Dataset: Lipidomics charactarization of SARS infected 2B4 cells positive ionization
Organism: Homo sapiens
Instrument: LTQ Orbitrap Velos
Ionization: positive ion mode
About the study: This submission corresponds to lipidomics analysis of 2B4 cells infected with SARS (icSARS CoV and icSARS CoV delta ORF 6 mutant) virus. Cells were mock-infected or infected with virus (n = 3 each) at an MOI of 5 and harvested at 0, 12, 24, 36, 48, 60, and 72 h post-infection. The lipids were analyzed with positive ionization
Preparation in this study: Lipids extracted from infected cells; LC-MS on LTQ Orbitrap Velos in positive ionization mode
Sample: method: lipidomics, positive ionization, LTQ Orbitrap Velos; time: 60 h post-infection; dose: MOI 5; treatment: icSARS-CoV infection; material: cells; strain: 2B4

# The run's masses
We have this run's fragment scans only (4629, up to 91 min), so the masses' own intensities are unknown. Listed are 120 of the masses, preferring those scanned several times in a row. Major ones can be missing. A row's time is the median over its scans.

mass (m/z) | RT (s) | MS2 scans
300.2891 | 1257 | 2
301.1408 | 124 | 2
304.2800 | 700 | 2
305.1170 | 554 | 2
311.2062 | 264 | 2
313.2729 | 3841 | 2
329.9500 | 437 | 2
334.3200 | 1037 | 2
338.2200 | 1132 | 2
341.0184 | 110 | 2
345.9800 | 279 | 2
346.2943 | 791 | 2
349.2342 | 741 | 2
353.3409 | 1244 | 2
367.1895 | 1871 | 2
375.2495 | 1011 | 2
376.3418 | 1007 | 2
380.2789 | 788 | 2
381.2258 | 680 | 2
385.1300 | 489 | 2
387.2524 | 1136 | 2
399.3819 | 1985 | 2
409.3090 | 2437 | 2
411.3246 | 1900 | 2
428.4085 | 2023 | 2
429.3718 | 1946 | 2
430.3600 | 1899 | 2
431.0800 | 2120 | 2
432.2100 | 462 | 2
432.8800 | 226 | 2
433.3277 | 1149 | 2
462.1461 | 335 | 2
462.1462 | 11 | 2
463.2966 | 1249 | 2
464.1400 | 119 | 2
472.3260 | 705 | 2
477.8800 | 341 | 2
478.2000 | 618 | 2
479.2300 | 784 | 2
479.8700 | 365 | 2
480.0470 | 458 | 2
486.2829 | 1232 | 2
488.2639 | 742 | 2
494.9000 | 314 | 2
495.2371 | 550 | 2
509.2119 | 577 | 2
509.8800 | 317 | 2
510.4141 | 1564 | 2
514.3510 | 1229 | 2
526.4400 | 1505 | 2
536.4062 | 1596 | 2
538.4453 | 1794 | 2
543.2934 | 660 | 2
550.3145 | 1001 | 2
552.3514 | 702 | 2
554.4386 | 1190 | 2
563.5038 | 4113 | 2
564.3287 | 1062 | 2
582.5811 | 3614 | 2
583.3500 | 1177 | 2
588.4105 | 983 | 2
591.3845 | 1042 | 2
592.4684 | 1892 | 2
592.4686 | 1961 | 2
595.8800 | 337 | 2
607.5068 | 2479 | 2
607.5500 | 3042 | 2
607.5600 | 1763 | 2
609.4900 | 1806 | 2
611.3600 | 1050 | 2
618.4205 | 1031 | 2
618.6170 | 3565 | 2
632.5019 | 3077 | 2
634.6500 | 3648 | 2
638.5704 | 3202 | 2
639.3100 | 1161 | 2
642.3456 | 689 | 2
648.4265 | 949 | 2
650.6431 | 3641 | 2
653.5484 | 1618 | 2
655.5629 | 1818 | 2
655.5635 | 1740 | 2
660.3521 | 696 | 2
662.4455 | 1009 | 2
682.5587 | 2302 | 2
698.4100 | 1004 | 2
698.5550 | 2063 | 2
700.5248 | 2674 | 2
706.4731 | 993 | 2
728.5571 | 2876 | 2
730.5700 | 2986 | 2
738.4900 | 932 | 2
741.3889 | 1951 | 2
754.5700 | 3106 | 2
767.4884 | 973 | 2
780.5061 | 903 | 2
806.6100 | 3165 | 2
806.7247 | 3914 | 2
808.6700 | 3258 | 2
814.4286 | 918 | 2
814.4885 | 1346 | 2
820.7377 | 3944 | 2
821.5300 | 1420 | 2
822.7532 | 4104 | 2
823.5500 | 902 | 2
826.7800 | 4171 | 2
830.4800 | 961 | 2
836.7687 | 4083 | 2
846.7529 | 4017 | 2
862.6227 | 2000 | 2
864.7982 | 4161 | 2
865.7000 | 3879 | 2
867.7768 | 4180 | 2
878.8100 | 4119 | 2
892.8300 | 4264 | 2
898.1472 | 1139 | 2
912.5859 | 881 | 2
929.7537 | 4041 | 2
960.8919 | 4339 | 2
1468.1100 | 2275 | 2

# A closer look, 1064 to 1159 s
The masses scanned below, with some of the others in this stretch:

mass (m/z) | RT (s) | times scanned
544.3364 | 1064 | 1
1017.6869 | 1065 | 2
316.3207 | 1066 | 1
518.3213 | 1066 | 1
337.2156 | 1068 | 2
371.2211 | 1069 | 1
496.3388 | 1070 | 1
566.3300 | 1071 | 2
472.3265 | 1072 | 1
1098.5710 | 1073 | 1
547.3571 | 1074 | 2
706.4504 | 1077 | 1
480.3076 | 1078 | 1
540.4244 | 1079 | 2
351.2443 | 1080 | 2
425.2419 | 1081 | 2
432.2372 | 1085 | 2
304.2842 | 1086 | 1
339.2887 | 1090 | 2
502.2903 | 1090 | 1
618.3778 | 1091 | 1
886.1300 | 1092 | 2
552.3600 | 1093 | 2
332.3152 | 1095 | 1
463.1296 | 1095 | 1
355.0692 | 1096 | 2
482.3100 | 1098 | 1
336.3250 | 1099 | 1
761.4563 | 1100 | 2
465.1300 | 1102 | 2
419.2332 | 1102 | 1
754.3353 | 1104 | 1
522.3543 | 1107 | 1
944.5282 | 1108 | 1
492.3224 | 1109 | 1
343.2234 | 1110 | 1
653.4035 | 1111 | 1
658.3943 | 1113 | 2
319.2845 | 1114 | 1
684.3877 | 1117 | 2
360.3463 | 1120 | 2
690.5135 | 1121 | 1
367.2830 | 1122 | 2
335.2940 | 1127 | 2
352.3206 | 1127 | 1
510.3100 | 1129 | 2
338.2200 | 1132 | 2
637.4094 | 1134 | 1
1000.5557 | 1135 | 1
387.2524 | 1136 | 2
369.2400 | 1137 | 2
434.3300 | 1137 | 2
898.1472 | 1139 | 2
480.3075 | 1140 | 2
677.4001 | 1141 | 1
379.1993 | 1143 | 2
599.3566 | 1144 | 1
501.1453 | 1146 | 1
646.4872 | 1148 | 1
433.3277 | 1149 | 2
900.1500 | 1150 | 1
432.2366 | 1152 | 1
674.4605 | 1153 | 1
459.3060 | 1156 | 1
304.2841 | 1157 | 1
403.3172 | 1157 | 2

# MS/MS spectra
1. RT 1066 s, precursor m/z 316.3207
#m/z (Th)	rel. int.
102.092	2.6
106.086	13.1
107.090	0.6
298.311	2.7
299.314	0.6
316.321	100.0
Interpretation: Tentatively 2-[2-hydroxyethyl(pentadecyl)amino]ethanol, CCCCCCCCCCCCCCCN(CCO)CCO or a related isomer (C19H41NO2, [M+H]+).
Annotated peaks:
- 102.092 C5H12NO+
- 106.086 C4H12NO2+
- 298.311 C19H40NO+ (loss of H2O)
- 316.321 C19H42NO2+ (precursor)

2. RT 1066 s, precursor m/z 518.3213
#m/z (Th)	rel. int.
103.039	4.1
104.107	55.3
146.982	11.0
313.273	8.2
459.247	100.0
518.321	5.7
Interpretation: Likely the lipid LPC 16:0 (C24H50NO7P, [M+Na]+).
Annotated peaks:
- 103.039 C4H7O3+
- 104.107 C5H14NO+
- 146.982 C2H5NaO4P+
- 313.273 C19H37O3+
- 459.247 C21H41NaO7P+ (loss of C3H9N)
- 518.321 C24H50NNaO7P+ (precursor)

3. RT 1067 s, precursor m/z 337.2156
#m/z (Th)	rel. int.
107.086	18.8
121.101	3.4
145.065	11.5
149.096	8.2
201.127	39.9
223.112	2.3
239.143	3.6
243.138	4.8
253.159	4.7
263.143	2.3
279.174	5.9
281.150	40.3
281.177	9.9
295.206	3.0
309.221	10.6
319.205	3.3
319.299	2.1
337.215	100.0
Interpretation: Losses from the precursor: CO to 309.221. Small ions: 149.096 C10H13O+, 121.101 C9H13+, 107.086 C8H11+.

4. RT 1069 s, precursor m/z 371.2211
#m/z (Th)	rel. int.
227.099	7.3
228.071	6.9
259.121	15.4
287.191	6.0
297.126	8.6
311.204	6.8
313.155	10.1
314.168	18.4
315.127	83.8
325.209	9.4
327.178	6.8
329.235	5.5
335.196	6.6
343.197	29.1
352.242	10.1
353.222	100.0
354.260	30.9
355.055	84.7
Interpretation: Tentative composition C23H31O4+. This scan alone may not settle the call. Some main peaks are unassigned, so the spectrum may be mixed.

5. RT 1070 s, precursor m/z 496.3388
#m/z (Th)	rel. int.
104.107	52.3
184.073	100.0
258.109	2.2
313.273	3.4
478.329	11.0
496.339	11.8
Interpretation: Appears at about the same time as scan 2, and together they fit one molecule, C24H50NO7P, as [M+Na]+ there and [M+H]+ here. Lipid: LPC 16:0 (C24H50NO7P, [M+H]+).
Annotated peaks:
- 104.107 C5H14NO+
- 184.073 C5H15NO4P+
- 478.329 C24H49NO6P+ (loss of H2O)
- 496.339 C24H51NO7P+ (precursor)

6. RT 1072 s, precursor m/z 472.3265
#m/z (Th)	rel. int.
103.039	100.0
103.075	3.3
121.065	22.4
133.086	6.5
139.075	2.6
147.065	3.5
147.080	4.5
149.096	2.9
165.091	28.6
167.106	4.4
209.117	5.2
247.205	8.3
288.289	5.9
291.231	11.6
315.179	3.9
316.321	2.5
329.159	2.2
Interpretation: C25H46NO7+; most likely C25H42O7 as [M+NH4]+. No structure assigned.
Structure candidates for C25H42O7 [M+NH4]+, most likely first:
- CCCCCCCCCc1ccc(OCCOCCOCCOCCOCC(=O)O)cc1 0.18
- CCCCCCC(C)(C)c1ccc(OCCOCCOCCOCCOCC(=O)O)cc1 (in silico) 0.03
- something else 0.79
Annotated peaks:
- 103.039 C4H7O3+
- 121.065 C8H9O+
- 147.080 C10H11O+
- 165.091 C10H13O2+
- 167.106 C10H15O2+
- 209.117 C12H17O3+
- 247.205 C17H27O+
- 288.289 C17H38NO2+
- 291.231 C19H31O2+

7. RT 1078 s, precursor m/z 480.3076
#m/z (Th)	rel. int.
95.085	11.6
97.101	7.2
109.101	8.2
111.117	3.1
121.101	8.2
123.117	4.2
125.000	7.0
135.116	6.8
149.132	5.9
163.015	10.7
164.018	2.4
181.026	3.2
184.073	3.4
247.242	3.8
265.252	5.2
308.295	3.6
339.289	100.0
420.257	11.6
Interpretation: Level 3: LPE 18:1 | C23H46NO7P | [M+H]+.
Annotated peaks:
- 95.085 C7H11+
- 97.101 C7H13+
- 109.101 C8H13+
- 121.101 C9H13+
- 123.117 C9H15+
- 135.116 C10H15+
- 149.132 C11H17+
- 163.015 C5H8O4P+
- 265.252 C18H33O+
- 339.289 C21H39O3+

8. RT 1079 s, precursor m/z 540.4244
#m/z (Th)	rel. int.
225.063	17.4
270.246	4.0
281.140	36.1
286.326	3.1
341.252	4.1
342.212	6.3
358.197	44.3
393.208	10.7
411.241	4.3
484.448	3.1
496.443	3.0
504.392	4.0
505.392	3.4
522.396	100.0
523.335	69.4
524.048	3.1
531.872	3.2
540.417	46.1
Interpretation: Composition C31H58NO6+; not identified further. This scan alone may not settle the call.

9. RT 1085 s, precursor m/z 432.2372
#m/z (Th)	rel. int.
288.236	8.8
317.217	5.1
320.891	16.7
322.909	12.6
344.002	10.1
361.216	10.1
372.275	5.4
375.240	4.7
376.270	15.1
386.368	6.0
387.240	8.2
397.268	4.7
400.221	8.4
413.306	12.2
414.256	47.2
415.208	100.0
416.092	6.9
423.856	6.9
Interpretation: Tentative composition C24H34NO6+. This scan alone may not settle the call.

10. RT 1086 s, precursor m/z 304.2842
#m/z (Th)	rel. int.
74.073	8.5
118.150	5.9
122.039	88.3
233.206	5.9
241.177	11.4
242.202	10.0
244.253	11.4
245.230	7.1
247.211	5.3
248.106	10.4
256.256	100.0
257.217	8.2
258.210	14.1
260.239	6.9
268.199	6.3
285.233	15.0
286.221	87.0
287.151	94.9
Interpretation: Tentative composition C17H38NO3+. This scan alone may not settle the call. Some main peaks are unassigned, so the spectrum may be mixed.

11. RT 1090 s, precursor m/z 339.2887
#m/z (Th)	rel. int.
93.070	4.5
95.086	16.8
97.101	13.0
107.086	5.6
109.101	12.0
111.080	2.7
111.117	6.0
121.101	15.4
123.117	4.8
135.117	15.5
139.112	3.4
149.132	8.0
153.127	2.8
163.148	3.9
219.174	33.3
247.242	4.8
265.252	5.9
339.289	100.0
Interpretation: Composition C21H39O3+; not identified further.
Annotated peaks:
- 93.070 C7H9+
- 95.086 C7H11+
- 97.101 C7H13+
- 107.086 C8H11+
- 109.101 C8H13+
- 111.080 C7H11O+
- 111.117 C8H15+
- 121.101 C9H13+
- 123.117 C9H15+
- 135.117 C10H15+
- 139.112 C9H15O+
- 149.132 C11H17+
- 153.127 C10H17O+
- 163.148 C12H19+
- 247.242 C18H31+ (loss of C3H8O3)
- 265.252 C18H33O+ (loss of C3H6O2)
- 339.289 C21H39O3+ (precursor)

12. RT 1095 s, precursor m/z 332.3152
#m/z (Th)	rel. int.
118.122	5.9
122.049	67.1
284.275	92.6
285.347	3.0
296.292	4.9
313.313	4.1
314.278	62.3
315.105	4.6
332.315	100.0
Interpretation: Tentative composition C19H42NO3+. This scan alone may not settle the call. Some main peaks are unassigned, so the spectrum may be mixed.

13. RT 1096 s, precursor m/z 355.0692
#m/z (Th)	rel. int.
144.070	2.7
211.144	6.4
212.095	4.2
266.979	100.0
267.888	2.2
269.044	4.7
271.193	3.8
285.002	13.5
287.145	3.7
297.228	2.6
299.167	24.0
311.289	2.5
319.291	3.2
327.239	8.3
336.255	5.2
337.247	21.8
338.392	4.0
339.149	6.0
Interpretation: Reads as siloxane background ion. This scan alone may not settle the call.

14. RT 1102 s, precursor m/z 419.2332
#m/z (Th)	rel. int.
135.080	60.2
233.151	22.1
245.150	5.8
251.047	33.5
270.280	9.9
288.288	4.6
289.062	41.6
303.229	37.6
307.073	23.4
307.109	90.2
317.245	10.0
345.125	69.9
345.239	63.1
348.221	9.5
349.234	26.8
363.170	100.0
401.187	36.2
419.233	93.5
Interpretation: C24H36O4P+; most likely C24H35O4P as [M+H]+. No structure assigned.

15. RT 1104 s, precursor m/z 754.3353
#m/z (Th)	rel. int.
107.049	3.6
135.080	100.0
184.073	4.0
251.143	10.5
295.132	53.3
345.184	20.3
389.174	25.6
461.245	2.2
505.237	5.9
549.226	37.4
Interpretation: Small ions: 135.080 C9H11O+. Ranked ion formulas (unconfirmed): C47H48NO8+, score 0.48.

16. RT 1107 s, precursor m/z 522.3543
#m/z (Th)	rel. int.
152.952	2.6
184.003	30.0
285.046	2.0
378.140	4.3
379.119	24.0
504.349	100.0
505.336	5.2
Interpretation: Composition C26H53NO7P+; not identified further. This scan alone may not settle the call.

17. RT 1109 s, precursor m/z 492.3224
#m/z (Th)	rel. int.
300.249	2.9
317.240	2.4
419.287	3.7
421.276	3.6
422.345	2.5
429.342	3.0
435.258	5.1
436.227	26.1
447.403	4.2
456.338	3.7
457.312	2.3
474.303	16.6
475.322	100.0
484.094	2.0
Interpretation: Composition C28H47NO4P+; not identified further. Another ion of the same compound would help confirm this.
Annotated peaks:
- 475.322 C28H46NO3P+•

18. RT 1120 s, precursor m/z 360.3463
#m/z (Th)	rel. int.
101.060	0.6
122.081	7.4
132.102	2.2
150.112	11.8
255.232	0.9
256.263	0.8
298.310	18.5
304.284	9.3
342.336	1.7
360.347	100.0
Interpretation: Tentative composition C21H46NO3+.
Structure candidates for C21H45NO3 [M+H]+, most likely first:
- CCCCCCCCCCCCCCCN(CCO)CCOCCO (in silico) 0.07
- CCCCCCCCCCCCCCCCC[N+]([O-])(CCO)CCO (in silico) 0.07
- something else 0.86
Annotated peaks:
- 122.081 C4H12NO3+
- 132.102 C6H14NO2+
- 150.112 C6H16NO3+
- 256.263 C16H34NO+
- 298.310 C19H40NO+ (loss of C2H6O2)
- 304.284 C17H38NO3+ (loss of C4H8)
- 342.336 C21H44NO2+ (loss of H2O)
- 360.347 C21H46NO3+ (precursor)

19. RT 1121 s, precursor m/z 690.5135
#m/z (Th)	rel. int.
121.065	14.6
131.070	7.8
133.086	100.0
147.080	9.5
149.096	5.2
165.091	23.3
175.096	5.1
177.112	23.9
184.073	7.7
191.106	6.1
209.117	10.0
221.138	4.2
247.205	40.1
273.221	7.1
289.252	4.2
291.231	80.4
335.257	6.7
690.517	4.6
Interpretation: C37H72NO10+; most likely C37H68O10 as [M+NH4]+. No structure assigned.
Structure candidates for C37H68O10 [M+NH4]+, most likely first:
- CCCCCCCCCc1ccc(OCCOCCOCCOCCOCCOCCOCCOCCOCCOCCCC)cc1 0.13
- CCCCCCCCCc1ccc(OCCOCCOCCOCCOCCOCCOCCOCCOCCOC(C)(C)C)cc1 (in silico) 0.07
- something else 0.80
Annotated peaks:
- 121.065 C8H9O+
- 131.070 C6H11O3+
- 147.080 C10H11O+
- 149.096 C10H13O+
- 165.091 C10H13O2+
- 175.096 C8H15O4+
- 191.106 C12H15O2+
- 209.117 C12H17O3+
- 247.205 C17H27O+
- 273.221 C19H29O+
- 289.252 C20H33O+
- 291.231 C19H31O2+
- 335.257 C21H35O3+
- 690.517 C37H72NO10+ (precursor)

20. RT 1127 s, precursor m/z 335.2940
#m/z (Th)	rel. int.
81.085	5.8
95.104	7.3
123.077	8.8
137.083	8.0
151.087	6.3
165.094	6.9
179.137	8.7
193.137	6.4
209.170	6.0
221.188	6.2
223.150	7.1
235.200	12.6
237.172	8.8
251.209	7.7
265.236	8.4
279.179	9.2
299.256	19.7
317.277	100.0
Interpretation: Composition C22H39O2+; not identified further. This scan alone may not settle the call. Some main peaks are unassigned, so the spectrum may be mixed.

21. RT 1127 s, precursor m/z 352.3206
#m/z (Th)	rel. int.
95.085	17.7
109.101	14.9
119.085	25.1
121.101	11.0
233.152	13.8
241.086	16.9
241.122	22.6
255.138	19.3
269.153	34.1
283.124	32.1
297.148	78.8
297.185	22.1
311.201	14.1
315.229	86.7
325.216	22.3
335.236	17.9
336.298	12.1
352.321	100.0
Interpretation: Composition C22H42NO2+; not identified further. This scan alone may not settle the call. Some main peaks are unassigned, so the spectrum may be mixed.

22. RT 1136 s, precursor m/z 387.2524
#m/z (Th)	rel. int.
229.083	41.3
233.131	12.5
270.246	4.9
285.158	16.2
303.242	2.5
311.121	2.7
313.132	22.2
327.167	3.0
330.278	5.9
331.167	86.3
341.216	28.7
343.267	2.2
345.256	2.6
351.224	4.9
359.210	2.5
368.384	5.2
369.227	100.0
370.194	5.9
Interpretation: Tentative composition C24H35O4+. This scan alone may not settle the call. Some main peaks are unassigned, so the spectrum may be mixed.

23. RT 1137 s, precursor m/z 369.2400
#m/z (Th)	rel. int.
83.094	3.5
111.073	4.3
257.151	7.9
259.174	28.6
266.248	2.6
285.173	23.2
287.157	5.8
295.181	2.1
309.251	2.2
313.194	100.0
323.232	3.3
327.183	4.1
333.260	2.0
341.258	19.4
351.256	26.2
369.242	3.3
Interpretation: Composition C24H33O3+; not identified further. This scan alone may not settle the call.

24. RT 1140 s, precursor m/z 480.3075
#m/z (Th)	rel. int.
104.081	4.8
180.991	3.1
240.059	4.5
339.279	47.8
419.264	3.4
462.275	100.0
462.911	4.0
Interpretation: Tentative composition C23H47NO7P+. This scan alone may not settle the call.

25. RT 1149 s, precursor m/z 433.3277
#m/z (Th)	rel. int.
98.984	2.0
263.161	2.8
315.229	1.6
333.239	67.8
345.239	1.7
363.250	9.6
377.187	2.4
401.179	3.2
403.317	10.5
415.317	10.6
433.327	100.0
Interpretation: Losses from the precursor: H2O to 415.317, CH2O to 403.317. Ranked ion formulas (unconfirmed): C25H46NaO4+, score 0.31; C22H45N2O6+, score 0.18.

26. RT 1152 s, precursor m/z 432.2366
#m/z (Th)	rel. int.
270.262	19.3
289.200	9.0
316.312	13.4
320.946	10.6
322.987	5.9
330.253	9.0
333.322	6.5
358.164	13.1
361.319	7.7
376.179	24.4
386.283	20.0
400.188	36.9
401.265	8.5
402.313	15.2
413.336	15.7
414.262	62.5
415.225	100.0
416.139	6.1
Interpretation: Tentative composition C24H34NO6+. This scan alone may not settle the call. Some main peaks are unassigned, so the spectrum may be mixed.

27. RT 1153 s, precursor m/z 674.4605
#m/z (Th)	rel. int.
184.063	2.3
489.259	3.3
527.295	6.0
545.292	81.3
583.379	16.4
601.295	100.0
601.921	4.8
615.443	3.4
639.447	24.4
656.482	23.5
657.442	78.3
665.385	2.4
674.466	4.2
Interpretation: Tentative composition C39H64NO8+. This scan alone may not settle the call. Some main peaks are unassigned, so the spectrum may be mixed.

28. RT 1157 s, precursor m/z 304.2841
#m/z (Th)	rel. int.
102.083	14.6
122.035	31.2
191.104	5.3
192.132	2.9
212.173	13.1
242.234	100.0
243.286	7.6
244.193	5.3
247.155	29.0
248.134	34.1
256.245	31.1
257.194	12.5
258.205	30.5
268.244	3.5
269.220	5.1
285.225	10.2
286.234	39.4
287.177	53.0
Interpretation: Composition C17H38NO3+; not identified further. This scan alone may not settle the call. Some main peaks are unassigned, so the spectrum may be mixed.

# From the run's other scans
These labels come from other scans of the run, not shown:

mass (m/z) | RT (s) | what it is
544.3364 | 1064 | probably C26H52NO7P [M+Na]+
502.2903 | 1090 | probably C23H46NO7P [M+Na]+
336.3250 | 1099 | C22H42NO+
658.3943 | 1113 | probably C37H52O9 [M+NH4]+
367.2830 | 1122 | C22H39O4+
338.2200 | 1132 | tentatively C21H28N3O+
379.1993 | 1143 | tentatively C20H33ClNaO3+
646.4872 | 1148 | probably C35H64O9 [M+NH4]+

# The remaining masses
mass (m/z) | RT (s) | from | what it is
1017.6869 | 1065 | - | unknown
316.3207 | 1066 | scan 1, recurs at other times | tentatively 2-[2-hydroxyethyl(pentadecyl)amino]ethanol or an isomer, C19H41NO2 [M+H]+, usually a lab contaminant (perhaps background, or a peak's tail)
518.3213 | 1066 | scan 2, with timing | probably [M+Na]+ of the molecule that gives 496.3388 (LPC 16:0)
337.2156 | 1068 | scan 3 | unknown
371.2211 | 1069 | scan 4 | tentatively C23H31O4+ (the spectrum may be mixed)
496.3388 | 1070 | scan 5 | LPC 16:0, C24H50NO7P [M+H]+
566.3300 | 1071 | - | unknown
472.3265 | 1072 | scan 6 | probably C25H42O7 [M+NH4]+
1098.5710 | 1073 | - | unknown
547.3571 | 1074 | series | likely an ethoxylated polymer, one of a series with steps of C2H4O
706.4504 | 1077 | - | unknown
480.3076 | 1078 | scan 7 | LPE 18:1, C23H46NO7P [M+H]+
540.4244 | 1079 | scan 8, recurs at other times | probably C31H58NO6+ (perhaps background, or a peak's tail)
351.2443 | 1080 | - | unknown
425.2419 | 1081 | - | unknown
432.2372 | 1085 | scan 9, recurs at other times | tentatively C24H34NO6+ (perhaps background, or a peak's tail)
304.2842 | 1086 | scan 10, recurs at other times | tentatively C17H38NO3+ (the spectrum may be mixed) (perhaps background, or a peak's tail)
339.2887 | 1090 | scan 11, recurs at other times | C21H39O3+ (perhaps background, or a peak's tail)
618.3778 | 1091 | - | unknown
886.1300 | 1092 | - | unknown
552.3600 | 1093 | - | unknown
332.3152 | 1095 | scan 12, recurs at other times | tentatively C19H42NO3+ (the spectrum may be mixed) (perhaps background, or a peak's tail)
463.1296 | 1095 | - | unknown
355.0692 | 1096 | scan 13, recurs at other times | probably a siloxane background ion (perhaps background, or a peak's tail)
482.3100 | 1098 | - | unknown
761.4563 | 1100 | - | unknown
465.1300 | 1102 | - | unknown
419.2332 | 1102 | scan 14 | probably C24H35O4P [M+H]+
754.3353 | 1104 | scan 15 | unknown
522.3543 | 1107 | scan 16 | probably C26H53NO7P+
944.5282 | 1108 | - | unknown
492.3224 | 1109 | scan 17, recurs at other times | probably C28H47NO4P+ (perhaps background, or a peak's tail)
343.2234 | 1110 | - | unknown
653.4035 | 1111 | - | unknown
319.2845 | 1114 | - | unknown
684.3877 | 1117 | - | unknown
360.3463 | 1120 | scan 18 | tentatively C21H46NO3+
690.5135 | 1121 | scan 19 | probably C37H68O10 [M+NH4]+
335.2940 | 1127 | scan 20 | probably C22H39O2+ (the spectrum may be mixed)
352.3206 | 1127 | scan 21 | probably C22H42NO2+ (the spectrum may be mixed)
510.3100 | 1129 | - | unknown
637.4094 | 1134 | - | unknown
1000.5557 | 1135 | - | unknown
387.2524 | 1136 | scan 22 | tentatively C24H35O4+ (the spectrum may be mixed)
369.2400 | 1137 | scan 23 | probably C24H33O3+
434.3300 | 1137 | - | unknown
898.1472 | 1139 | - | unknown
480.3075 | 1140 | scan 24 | tentatively C23H47NO7P+
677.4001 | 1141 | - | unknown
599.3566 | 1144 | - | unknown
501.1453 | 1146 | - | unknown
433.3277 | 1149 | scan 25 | unknown
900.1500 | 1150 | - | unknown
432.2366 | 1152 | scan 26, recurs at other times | tentatively C24H34NO6+ (the spectrum may be mixed) (perhaps background, or a peak's tail)
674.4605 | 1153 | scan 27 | tentatively C39H64NO8+ (the spectrum may be mixed)
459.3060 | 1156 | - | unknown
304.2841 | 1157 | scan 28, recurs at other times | probably C17H38NO3+ (the spectrum may be mixed) (perhaps background, or a peak's tail)
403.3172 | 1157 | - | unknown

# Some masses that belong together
- At 1070 s, 2 masses probably come from one molecule, LPC 16:0 (C24H50NO7P): 496.3388 [M+H]+ and 518.3213 [M+Na]+.